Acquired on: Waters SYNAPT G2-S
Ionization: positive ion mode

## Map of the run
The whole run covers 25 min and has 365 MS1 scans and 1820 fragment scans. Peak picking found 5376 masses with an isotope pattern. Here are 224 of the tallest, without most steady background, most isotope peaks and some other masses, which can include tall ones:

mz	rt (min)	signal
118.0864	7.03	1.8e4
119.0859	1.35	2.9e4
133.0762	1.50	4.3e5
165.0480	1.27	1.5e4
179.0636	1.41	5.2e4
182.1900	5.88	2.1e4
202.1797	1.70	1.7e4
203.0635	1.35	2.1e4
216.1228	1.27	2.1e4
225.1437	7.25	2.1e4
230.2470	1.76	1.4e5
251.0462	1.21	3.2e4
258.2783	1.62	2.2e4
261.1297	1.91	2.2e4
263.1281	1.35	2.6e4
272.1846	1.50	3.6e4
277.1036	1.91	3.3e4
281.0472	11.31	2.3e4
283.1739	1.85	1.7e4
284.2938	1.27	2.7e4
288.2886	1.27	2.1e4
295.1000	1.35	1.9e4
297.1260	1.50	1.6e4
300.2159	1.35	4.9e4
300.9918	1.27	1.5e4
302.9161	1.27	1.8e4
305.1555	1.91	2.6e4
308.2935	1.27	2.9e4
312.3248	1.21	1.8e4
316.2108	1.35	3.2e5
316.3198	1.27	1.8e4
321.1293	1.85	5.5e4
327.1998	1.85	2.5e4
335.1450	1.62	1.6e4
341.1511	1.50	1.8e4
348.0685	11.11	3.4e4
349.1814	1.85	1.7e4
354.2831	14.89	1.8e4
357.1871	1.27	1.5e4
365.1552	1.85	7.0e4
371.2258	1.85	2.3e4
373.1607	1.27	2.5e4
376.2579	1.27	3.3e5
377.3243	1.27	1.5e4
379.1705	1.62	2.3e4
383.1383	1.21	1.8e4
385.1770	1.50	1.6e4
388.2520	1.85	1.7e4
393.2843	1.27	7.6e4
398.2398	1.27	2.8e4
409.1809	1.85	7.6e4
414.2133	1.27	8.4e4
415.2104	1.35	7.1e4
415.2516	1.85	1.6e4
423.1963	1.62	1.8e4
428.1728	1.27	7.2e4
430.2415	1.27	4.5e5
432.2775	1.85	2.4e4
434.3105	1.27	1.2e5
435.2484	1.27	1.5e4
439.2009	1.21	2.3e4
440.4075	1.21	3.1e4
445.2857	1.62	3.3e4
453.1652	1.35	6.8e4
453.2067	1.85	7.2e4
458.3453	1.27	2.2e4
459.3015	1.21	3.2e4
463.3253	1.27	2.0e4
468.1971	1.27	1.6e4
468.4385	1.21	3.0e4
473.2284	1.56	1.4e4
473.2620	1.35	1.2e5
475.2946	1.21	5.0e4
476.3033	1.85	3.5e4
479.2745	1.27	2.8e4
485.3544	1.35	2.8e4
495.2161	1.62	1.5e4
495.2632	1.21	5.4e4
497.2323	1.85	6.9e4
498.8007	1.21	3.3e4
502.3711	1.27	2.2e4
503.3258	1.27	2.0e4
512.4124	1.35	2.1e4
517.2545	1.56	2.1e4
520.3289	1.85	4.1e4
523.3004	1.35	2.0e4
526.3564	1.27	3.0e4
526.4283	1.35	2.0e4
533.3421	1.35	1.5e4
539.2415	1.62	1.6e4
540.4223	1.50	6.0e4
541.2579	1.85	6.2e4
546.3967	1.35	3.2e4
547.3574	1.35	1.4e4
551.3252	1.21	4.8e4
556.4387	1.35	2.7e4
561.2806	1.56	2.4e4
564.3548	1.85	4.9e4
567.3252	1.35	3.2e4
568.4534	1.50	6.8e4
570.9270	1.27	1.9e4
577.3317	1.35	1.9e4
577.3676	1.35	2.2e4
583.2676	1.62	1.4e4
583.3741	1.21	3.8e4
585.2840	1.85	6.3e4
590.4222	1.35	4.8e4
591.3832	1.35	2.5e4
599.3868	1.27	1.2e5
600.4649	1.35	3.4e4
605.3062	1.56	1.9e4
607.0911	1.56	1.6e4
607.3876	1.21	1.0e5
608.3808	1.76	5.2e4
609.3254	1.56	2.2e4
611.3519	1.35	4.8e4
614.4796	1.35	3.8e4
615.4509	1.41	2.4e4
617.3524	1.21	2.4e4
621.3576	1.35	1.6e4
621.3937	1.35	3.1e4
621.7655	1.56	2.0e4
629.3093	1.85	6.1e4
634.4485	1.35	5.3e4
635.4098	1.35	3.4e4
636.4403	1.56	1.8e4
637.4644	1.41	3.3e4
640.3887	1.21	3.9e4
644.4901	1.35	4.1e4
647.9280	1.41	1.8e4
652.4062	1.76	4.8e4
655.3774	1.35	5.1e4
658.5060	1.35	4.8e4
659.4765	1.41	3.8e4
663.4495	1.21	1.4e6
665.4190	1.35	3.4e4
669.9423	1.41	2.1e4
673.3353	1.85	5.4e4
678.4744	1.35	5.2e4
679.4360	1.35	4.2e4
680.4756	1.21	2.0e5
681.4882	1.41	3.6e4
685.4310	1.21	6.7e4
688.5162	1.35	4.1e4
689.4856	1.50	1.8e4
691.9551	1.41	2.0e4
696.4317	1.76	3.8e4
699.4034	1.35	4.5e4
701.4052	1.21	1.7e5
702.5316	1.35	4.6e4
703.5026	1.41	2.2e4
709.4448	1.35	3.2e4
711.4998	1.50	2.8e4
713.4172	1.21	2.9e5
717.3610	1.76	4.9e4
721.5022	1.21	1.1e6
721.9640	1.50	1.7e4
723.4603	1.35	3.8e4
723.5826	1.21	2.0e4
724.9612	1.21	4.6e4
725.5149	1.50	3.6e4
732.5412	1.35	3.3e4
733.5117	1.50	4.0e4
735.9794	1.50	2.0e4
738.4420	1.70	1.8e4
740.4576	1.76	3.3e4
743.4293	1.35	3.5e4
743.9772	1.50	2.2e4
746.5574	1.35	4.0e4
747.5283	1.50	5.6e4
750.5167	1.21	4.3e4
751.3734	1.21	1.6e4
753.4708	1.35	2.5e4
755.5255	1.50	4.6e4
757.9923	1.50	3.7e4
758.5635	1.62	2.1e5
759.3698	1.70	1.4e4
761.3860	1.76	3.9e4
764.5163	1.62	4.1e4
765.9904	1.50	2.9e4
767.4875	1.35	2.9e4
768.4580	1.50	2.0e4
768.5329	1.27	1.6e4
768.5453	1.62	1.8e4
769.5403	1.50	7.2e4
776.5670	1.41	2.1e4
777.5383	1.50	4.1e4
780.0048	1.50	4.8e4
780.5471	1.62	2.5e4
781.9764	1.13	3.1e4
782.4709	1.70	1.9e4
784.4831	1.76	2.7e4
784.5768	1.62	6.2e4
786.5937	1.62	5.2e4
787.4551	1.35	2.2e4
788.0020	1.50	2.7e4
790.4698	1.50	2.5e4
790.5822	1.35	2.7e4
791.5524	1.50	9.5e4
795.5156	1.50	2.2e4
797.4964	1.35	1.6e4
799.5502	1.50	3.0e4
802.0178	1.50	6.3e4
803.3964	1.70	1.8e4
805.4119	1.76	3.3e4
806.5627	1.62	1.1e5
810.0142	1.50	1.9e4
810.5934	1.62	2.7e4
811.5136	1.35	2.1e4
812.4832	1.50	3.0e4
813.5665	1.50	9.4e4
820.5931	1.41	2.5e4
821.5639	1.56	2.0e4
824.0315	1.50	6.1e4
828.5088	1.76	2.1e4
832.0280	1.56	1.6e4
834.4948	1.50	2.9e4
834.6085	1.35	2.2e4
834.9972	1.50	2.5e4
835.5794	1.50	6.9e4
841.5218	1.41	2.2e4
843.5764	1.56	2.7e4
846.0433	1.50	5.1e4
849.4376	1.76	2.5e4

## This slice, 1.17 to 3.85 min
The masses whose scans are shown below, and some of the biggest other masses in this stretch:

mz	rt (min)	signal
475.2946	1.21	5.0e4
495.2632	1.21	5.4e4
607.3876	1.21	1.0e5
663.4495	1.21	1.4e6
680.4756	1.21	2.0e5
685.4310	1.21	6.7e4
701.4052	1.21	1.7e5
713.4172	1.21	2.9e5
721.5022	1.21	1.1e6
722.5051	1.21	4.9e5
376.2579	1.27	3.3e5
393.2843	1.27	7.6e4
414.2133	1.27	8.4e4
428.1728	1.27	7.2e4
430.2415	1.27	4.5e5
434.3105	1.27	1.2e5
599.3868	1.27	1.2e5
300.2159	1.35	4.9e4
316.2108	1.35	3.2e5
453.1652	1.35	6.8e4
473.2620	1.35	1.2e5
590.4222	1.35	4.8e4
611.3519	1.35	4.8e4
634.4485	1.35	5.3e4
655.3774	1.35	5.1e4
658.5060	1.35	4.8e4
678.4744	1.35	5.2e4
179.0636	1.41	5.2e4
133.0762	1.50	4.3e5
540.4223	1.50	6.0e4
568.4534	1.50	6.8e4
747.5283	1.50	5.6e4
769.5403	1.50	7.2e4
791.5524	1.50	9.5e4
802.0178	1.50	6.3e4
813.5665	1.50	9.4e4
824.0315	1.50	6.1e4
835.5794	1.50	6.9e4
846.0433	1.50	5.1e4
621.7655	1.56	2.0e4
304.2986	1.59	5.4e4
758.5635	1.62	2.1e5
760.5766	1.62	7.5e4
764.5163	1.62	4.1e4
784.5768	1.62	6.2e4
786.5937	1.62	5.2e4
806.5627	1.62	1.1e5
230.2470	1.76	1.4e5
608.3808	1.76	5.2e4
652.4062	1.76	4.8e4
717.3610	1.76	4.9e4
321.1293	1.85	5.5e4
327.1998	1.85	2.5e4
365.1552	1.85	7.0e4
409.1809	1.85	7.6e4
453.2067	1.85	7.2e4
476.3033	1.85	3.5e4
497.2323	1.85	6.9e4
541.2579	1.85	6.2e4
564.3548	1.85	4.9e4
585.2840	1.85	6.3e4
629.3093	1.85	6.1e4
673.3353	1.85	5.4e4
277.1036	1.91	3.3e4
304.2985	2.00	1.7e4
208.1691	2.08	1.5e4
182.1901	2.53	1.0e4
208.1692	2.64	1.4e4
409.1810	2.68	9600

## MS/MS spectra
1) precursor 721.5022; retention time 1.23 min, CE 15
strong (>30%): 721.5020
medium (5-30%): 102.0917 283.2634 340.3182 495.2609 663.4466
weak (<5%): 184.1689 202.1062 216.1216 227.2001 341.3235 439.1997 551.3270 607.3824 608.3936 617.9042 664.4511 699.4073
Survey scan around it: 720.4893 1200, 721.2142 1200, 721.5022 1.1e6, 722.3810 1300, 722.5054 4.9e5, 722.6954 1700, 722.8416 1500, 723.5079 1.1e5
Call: Ion formula probably C44H70N2O4P+. Another ion of the same compound would help confirm this.

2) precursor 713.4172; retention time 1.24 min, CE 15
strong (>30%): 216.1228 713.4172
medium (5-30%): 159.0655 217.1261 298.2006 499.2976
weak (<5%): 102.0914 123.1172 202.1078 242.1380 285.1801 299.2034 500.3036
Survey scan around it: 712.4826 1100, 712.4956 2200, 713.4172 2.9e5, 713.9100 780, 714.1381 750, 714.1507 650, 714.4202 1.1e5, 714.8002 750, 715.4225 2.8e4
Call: Ion formula probably C36H61N2O12+.
Fragment ions:
713.4172: C36H61N2O12+ precursor
298.2006: C16H28NO4+
285.1801: C14H25N2O4+
242.1380: C12H20NO4+
216.1228: C10H18NO4+
202.1078: C9H16NO4+
159.0655: C7H11O4+
123.1172: C9H15+
102.0914: C5H12NO+

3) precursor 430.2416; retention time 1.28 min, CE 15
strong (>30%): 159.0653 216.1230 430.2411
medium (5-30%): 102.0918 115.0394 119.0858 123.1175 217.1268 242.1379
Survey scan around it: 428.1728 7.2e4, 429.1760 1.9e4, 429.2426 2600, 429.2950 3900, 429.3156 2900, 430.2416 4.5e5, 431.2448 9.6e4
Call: [M+H]+ of C21H35NO8; best candidate, uncertain: COC(=O)CCC(=O)OCCN1C(C)(C)CC(OC(=O)CCC(=O)OC)CC1(C)C. Likely class: Carboxylic acids and derivatives.
Chance of each structure for C21H35NO8 [M+H]+:
COC(=O)CCC(=O)OCCN1C(C)(C)CC(OC(=O)CCC(=O)OC)CC1(C)C: 52%
other: 48%
Fragment ions:
430.2411: C21H36NO8+ precursor
242.1379: C12H20NO4+
216.1230: C10H18NO4+
159.0653: C7H11O4+
123.1175: C9H15+
119.0858: C9H11+
115.0394: C5H7O3+
102.0918: C5H12NO+

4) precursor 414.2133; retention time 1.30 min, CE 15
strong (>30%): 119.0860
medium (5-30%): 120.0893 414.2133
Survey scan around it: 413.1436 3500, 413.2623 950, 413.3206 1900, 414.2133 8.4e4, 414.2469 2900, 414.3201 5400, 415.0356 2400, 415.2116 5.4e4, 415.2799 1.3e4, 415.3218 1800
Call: Ion formula probably C21H33KN3O3+. Another ion of the same compound would help confirm this.
Fragment ions:
414.2133: C21H33KN3O3+ precursor
119.0860: C9H11+

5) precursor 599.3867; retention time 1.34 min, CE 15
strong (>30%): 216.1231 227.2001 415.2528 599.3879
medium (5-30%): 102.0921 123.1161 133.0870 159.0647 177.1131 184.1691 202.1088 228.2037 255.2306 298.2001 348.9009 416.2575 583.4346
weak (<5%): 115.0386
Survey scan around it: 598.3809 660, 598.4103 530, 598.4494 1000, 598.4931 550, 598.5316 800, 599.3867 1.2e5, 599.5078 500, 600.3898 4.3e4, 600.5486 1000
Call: Small ions: 133.0870 C6H13O3+, 115.0386 C5H7O3+, 102.0921 C5H12NO+. Commonly read as 133.0870 (polyethylene glycol unit), though other structures fit. No confident formula. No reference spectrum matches.

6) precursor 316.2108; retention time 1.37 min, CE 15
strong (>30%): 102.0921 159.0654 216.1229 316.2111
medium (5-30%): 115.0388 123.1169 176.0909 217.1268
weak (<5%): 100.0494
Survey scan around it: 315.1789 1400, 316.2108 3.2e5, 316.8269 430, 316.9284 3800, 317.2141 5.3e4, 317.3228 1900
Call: [M+H]+ of C16H29NO5; a weak lead is COC(=O)CCC(=O)OCCN1C(C)(C)CC(O)CC1(C)C or something close to it.
Chance of each structure for C16H29NO5 [M+H]+:
COC(=O)CCC(=O)OCCN1C(C)(C)CC(O)CC1(C)C: 37%
C=C(CC(=O)OC)OOCCN1C(C)(C)CC(O)CC1(C)C: 6%
COC(=O)CCC(=O)OCCN1C(C)(C)CCC(O)C1(C)C: 3%
other: 54%
Fragment ions:
316.2111: C16H30NO5+ precursor
216.1229: C10H18NO4+
176.0909: C7H14NO4+
159.0654: C7H11O4+
123.1169: C9H15+
115.0388: C5H7O3+
102.0921: C5H12NO+

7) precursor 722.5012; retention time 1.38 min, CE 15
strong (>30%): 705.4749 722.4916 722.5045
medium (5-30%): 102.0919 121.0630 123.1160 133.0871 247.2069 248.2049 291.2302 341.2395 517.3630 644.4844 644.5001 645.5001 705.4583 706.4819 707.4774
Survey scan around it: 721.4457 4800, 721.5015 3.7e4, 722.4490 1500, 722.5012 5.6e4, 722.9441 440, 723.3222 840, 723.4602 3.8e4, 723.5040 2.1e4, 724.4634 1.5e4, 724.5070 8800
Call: Precursor loses NH3 to 705.4749. No confident formula. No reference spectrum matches.

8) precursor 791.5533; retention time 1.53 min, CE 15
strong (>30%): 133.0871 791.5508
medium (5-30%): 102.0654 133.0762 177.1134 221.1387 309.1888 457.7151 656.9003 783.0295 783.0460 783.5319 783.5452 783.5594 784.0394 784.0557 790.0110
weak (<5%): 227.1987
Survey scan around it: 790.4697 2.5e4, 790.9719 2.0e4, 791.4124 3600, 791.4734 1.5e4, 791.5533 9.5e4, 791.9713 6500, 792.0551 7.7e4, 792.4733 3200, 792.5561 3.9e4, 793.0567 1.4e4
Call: Small ions: 133.0762 C8H9N2+, 102.0654 C3H8N3O+. No confident formula. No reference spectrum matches. The spectrum may be mixed.

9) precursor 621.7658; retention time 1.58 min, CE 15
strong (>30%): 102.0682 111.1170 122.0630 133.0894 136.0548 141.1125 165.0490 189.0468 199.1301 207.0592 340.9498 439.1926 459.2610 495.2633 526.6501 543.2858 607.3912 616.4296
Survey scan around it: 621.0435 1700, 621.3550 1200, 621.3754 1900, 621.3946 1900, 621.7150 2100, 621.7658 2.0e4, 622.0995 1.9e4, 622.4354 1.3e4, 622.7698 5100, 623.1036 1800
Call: Small ions: 111.1170 C8H15+. No confident formula. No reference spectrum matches. The spectrum may be mixed.

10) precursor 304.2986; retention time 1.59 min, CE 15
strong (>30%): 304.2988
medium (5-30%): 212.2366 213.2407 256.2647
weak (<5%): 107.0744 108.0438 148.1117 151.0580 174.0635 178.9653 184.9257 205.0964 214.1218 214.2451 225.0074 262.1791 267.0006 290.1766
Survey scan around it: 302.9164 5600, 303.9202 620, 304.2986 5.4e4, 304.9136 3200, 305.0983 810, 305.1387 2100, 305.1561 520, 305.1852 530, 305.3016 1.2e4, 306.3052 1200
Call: [M]+ of C21H38N; a weak lead is Benzododecinium, CCCCCCCCCCCC[N+](C)(C)Cc1ccccc1 or something close to it. Likely class: Benzene and substituted derivatives.
Fragment ions:
304.2988: C21H38N+ precursor
212.2366: C14H30N+ loss of C7H8
148.1117: C10H14N+

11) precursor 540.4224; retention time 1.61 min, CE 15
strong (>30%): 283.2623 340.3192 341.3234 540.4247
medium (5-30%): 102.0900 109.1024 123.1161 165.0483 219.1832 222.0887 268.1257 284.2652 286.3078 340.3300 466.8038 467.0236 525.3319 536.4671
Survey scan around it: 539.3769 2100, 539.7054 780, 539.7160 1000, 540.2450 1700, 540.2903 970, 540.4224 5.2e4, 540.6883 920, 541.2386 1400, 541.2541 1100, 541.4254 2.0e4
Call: C31H58NO6+; most likely C31H57NO6 as [M+H]+. No structure assigned. Likely class: Fatty Acyls. This scan alone may not settle the call.
Chance of each structure for C31H57NO6 [M+H]+:
CCCCCCCCCCCCCCCC(=O)OCCN1C(C)(C)CC(OC(=O)CCC(=O)O)CC1(C)C (in silico): 18%
other: 82%
Fragment ions:
540.4247: C31H58NO6+ precursor
340.3192: C21H42NO2+
283.2623: C18H35O2+
222.0887: C12H14O4+•
123.1161: C9H15+
109.1024: C8H13+

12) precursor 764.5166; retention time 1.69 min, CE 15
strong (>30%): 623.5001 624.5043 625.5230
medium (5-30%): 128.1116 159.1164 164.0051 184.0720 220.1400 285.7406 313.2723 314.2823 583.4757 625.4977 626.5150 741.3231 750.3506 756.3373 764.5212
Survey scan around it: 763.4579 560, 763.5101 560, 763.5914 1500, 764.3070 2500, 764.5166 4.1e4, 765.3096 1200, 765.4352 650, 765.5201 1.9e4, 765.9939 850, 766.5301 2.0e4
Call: Ion formula probably C43H75NO8P+.
Fragment ions:
764.5212: C43H75NO8P+ precursor
625.5230: C41H69O4+
625.4977: C37H70O5P+
313.2723: C19H37O3+
159.1164: C12H15+

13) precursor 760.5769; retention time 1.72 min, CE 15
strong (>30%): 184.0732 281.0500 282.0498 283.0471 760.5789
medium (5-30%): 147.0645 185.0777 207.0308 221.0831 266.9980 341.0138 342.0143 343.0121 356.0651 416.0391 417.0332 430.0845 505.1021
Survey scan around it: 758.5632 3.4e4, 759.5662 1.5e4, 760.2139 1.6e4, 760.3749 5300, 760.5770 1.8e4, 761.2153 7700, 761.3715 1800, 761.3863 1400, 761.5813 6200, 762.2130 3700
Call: Composition C42H83NO8P+; not identified further. This scan alone may not settle the call. The spectrum may be mixed.

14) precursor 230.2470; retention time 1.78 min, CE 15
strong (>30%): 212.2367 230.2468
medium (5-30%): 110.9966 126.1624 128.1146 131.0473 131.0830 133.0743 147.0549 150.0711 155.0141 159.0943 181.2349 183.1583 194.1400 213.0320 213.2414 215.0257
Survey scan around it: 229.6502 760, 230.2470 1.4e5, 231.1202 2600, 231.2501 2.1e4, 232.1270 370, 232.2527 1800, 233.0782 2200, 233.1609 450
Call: Ion formula probably C14H32NO+. Some main peaks are unassigned, so the spectrum may be mixed.

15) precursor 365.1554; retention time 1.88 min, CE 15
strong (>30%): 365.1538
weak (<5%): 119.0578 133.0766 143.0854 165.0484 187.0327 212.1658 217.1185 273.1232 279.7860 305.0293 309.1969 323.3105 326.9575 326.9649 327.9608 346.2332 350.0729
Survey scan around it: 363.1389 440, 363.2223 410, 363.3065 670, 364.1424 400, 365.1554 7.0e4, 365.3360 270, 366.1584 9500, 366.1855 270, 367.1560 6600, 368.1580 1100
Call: Small ions: 143.0854 C11H11+. No confident formula. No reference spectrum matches.

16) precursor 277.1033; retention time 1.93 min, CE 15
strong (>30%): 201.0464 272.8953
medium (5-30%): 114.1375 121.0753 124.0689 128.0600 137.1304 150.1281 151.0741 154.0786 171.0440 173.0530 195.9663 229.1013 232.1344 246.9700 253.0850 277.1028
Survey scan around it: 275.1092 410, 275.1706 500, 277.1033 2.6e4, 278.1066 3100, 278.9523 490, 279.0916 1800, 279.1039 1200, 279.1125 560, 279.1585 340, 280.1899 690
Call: Precursor loses CH4S to 229.1013. No confident formula. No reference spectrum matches.

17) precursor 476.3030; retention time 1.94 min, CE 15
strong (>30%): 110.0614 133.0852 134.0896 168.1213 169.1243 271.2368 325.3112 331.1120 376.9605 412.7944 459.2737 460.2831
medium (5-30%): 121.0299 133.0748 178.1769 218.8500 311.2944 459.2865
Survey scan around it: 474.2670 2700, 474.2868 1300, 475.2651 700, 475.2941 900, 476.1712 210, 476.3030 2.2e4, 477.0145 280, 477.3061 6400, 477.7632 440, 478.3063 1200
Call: No confident formula. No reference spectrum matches.

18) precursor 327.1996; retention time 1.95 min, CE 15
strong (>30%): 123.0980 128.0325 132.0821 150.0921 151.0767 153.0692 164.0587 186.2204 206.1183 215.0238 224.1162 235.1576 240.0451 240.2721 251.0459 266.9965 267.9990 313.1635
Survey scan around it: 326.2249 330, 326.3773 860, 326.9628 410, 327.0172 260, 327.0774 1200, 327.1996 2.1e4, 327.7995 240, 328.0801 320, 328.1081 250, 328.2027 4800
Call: Small ions: 151.0767 C9H11O2+. No confident formula. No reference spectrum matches.

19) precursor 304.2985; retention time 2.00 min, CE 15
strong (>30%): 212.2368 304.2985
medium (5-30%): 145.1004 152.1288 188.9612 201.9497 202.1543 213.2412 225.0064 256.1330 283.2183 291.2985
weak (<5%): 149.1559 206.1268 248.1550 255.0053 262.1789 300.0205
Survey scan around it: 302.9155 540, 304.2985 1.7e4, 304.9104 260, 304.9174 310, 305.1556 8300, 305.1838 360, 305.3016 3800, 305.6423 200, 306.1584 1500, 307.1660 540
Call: [M]+ of C21H38N; a weak lead is Benzododecinium, CCCCCCCCCCCC[N+](C)(C)Cc1ccccc1 or something close to it. Likely class: Benzene and substituted derivatives.
Fragment ions:
304.2985: C21H38N+ precursor
212.2368: C14H30N+ loss of C7H8
145.1004: C11H13+

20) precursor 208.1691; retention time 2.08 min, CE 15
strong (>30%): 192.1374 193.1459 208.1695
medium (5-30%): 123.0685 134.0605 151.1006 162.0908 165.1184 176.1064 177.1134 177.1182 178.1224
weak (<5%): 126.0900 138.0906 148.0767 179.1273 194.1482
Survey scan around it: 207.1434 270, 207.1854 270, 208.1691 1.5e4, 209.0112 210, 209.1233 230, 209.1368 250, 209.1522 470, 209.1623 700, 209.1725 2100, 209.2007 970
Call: Ion formula probably C13H22NO+.
Chance of each structure for C13H21NO [M+H]+:
CC(C)(C)c1ccc(O)c(C(C)(C)C)n1 (in silico): 13%
other: 87%
Fragment ions:
208.1695: C13H22NO+ precursor
193.1459: C12H19NO+•
192.1374: C12H18NO+ loss of CH4
178.1224: C11H16NO+ loss of C2H6
151.1006: C9H13NO+•
138.0906: C8H12NO+ loss of C5H10

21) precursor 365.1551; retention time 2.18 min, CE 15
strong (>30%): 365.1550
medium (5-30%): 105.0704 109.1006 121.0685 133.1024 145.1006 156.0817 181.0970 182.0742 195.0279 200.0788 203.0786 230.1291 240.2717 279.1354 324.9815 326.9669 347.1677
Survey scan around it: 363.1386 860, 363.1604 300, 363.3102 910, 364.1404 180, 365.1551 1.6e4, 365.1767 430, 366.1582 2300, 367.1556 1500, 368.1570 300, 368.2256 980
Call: Small ions: 156.0817 C11H10N+, 133.1024 C10H13+, 105.0704 C8H9+. No confident formula. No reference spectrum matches.

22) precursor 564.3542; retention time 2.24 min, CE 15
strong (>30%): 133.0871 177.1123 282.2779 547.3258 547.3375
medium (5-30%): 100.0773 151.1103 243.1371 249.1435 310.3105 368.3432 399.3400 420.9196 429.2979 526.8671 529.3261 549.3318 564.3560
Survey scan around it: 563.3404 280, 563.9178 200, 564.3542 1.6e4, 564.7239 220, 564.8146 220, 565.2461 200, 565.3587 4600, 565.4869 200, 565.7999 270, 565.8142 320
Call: Ion formula probably C24H54NO13+. This scan alone may not settle the call.

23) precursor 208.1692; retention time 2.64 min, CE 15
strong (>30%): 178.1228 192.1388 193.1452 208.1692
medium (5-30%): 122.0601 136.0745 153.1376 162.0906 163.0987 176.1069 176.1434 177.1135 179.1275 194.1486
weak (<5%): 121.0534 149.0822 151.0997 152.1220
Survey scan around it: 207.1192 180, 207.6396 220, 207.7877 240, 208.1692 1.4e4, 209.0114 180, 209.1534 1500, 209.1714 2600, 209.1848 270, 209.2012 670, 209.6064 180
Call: Ion formula probably C13H22NO+.
Chance of each structure for C13H21NO [M+H]+:
CC(C)(C)c1ccc(O)c(C(C)(C)C)n1 (in silico): 13%
other: 87%
Fragment ions:
208.1692: C13H22NO+ precursor
193.1452: C12H19NO+•
192.1388: C12H18NO+ loss of CH4
178.1228: C11H16NO+ loss of C2H6
176.1434: C12H18N+ loss of CH4O
122.0601: C7H8NO+ loss of C6H14

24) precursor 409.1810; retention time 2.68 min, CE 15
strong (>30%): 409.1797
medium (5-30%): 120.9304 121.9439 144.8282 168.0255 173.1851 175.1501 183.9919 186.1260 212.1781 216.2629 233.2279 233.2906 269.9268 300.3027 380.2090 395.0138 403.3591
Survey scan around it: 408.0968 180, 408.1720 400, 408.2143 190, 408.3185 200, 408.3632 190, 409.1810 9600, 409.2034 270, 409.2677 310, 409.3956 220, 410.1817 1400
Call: No confident formula. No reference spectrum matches.

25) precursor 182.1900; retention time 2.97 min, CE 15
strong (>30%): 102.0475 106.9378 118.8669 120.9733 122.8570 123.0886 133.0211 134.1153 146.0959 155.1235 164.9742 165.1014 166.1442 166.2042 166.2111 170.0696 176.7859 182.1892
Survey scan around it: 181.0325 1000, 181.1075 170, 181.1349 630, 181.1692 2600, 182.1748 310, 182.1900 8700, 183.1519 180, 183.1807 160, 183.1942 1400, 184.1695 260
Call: Ion formula probably C12H24N+. Some main peaks are unassigned, so the spectrum may be mixed.

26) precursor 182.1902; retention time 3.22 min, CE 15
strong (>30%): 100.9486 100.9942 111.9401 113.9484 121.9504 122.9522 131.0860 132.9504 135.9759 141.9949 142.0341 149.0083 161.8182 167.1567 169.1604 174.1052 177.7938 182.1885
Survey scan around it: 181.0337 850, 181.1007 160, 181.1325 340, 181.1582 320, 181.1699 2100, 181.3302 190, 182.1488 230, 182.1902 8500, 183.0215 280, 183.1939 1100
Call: No confident formula. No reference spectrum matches.

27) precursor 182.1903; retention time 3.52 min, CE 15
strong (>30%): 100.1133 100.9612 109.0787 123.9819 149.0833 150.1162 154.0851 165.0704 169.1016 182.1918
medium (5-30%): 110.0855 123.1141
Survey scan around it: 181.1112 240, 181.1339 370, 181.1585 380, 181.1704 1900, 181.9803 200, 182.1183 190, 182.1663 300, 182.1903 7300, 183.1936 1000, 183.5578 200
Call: Ion formula probably C12H24N+. Some main peaks are unassigned, so the spectrum may be mixed.

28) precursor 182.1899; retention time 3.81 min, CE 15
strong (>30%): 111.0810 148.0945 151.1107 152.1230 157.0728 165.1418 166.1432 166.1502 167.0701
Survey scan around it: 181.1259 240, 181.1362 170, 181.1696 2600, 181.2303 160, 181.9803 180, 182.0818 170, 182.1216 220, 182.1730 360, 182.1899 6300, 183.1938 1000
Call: Ion formula probably C12H24N+. Some main peaks are unassigned, so the spectrum may be mixed.

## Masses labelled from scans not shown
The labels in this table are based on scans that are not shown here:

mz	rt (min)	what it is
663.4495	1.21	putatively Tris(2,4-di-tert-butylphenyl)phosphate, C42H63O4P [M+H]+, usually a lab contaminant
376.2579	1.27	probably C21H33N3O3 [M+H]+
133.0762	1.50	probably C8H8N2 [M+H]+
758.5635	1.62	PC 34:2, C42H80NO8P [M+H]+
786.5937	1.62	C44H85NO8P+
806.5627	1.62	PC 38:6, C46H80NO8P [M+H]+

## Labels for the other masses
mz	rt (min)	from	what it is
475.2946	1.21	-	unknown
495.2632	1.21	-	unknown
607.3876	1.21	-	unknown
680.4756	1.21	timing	probably [M+NH4]+ of the molecule that gives 663.4495 (putatively Tris(2,4-di-tert-butylphenyl)phosphate), usually a lab contaminant
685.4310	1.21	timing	probably [M+Na]+ of the molecule that gives 663.4495 (putatively Tris(2,4-di-tert-butylphenyl)phosphate), usually a lab contaminant
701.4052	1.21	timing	probably [M+K]+ of the molecule that gives 663.4495 (putatively Tris(2,4-di-tert-butylphenyl)phosphate), usually a lab contaminant
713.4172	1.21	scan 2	tentatively C36H61N2O12+
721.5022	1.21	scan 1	tentatively C44H70N2O4P+
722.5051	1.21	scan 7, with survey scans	probably an isotope peak of 721.5022
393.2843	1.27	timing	probably [M+NH4]+ of the molecule that gives 376.2579 (C21H33N3O3)
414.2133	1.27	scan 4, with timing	probably [M+K]+ of the molecule that gives 376.2579 (C21H33N3O3)
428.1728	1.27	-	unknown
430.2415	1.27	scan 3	tentatively COC(=O)CCC(=O)OCCN1C(C)(C)CC(OC(=O)CCC(=O)OC)CC1(C)C, C21H35NO8 [M+H]+, usually a lab contaminant
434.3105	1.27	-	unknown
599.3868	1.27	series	likely a PEG-type polymer or detergent, one of a series with steps of C2H4O
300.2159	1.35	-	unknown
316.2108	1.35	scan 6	tentatively COC(=O)CCC(=O)OCCN1C(C)(C)CC(O)CC1(C)C or an isomer, C16H29NO5 [M+H]+, usually a lab contaminant
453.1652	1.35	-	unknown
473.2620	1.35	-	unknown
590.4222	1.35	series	likely a PEG-type polymer or detergent, one of a series with steps of C2H4O
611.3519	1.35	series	likely a PEG-type polymer or detergent, one of a series with steps of C2H4O
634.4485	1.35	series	likely a PEG-type polymer or detergent, one of a series with steps of C2H4O
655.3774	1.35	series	likely a PEG-type polymer or detergent, one of a series with steps of C2H4O
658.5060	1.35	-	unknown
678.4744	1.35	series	likely a PEG-type polymer or detergent, one of a series with steps of C2H4O
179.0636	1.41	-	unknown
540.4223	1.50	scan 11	probably C31H57NO6 [M+H]+
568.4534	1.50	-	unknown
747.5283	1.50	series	likely a PEG-type polymer or detergent, one of a series with steps of C2H4O
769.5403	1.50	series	likely a PEG-type polymer or detergent, one of a series with steps of C2H4O
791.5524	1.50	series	likely a PEG-type polymer or detergent, one of a series with steps of C2H4O
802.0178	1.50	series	likely a PEG-type polymer or detergent, one of a series with steps of C2H4O
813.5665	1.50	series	likely a PEG-type polymer or detergent, one of a series with steps of C2H4O
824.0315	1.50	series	likely a PEG-type polymer or detergent, one of a series with steps of C2H4O
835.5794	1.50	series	likely a PEG-type polymer or detergent, one of a series with steps of C2H4O
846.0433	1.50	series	likely a PEG-type polymer or detergent, one of a series with steps of C2H4O
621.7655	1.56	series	likely a PEG-type polymer or detergent, one of a series with steps of C2H4O
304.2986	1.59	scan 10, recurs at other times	tentatively Benzododecinium or an isomer, C21H38N [M]+, usually a lab contaminant (perhaps background, or a peak's tail)
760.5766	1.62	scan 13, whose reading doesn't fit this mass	unknown
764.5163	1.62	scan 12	tentatively C43H75NO8P+
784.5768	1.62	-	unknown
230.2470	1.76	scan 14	tentatively C14H32NO+ (the spectrum may be mixed)
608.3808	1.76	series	likely a PEG-type polymer or detergent, one of a series with steps of C2H4O
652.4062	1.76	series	likely a PEG-type polymer or detergent, one of a series with steps of C2H4O
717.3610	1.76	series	likely a PEG-type polymer or detergent, one of a series with steps of C2H4O
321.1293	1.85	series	likely a PEG-type polymer or detergent, one of a series with steps of C2H4O
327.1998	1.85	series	likely a PEG-type polymer or detergent, one of a series with steps of C2H4O
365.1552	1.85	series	likely a PEG-type polymer or detergent, one of a series with steps of C2H4O
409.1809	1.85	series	likely a PEG-type polymer or detergent, one of a series with steps of C2H4O
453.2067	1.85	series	likely a PEG-type polymer or detergent, one of a series with steps of C2H4O
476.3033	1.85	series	likely a PEG-type polymer or detergent, one of a series with steps of C2H4O
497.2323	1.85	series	likely a PEG-type polymer or detergent, one of a series with steps of C2H4O
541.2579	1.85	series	likely a PEG-type polymer or detergent, one of a series with steps of C2H4O
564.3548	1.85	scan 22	tentatively C24H54NO13+, in a PEG-type series, so probably a contaminant
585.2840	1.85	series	likely a PEG-type polymer or detergent, one of a series with steps of C2H4O
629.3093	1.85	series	likely a PEG-type polymer or detergent, one of a series with steps of C2H4O
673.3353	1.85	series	likely a PEG-type polymer or detergent, one of a series with steps of C2H4O
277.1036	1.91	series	likely a PEG-type polymer or detergent, one of a series with steps of C2H4O
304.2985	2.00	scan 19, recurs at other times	tentatively Benzododecinium or an isomer, C21H38N [M]+, usually a lab contaminant (perhaps background, or a peak's tail)
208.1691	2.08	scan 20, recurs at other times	tentatively C13H22NO+ (perhaps background, or a peak's tail)
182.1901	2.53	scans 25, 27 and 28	tentatively C12H24N+ (the spectrum may be mixed)
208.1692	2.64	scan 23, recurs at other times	tentatively C13H22NO+ (perhaps background, or a peak's tail)
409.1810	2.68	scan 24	unknown

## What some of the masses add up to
- At 1.21 min, 4 masses probably come from one molecule, putatively Tris(2,4-di-tert-butylphenyl)phosphate (C42H63O4P), usually a lab contaminant: 663.4495 [M+H]+, 685.4310 [M+Na]+, 680.4756 [M+NH4]+ and 701.4052 [M+K]+.
- At 1.27 min, 3 masses probably come from one molecule, C21H33N3O3: 376.2579 [M+H]+, 393.2843 [M+NH4]+ and 414.2133 [M+K]+.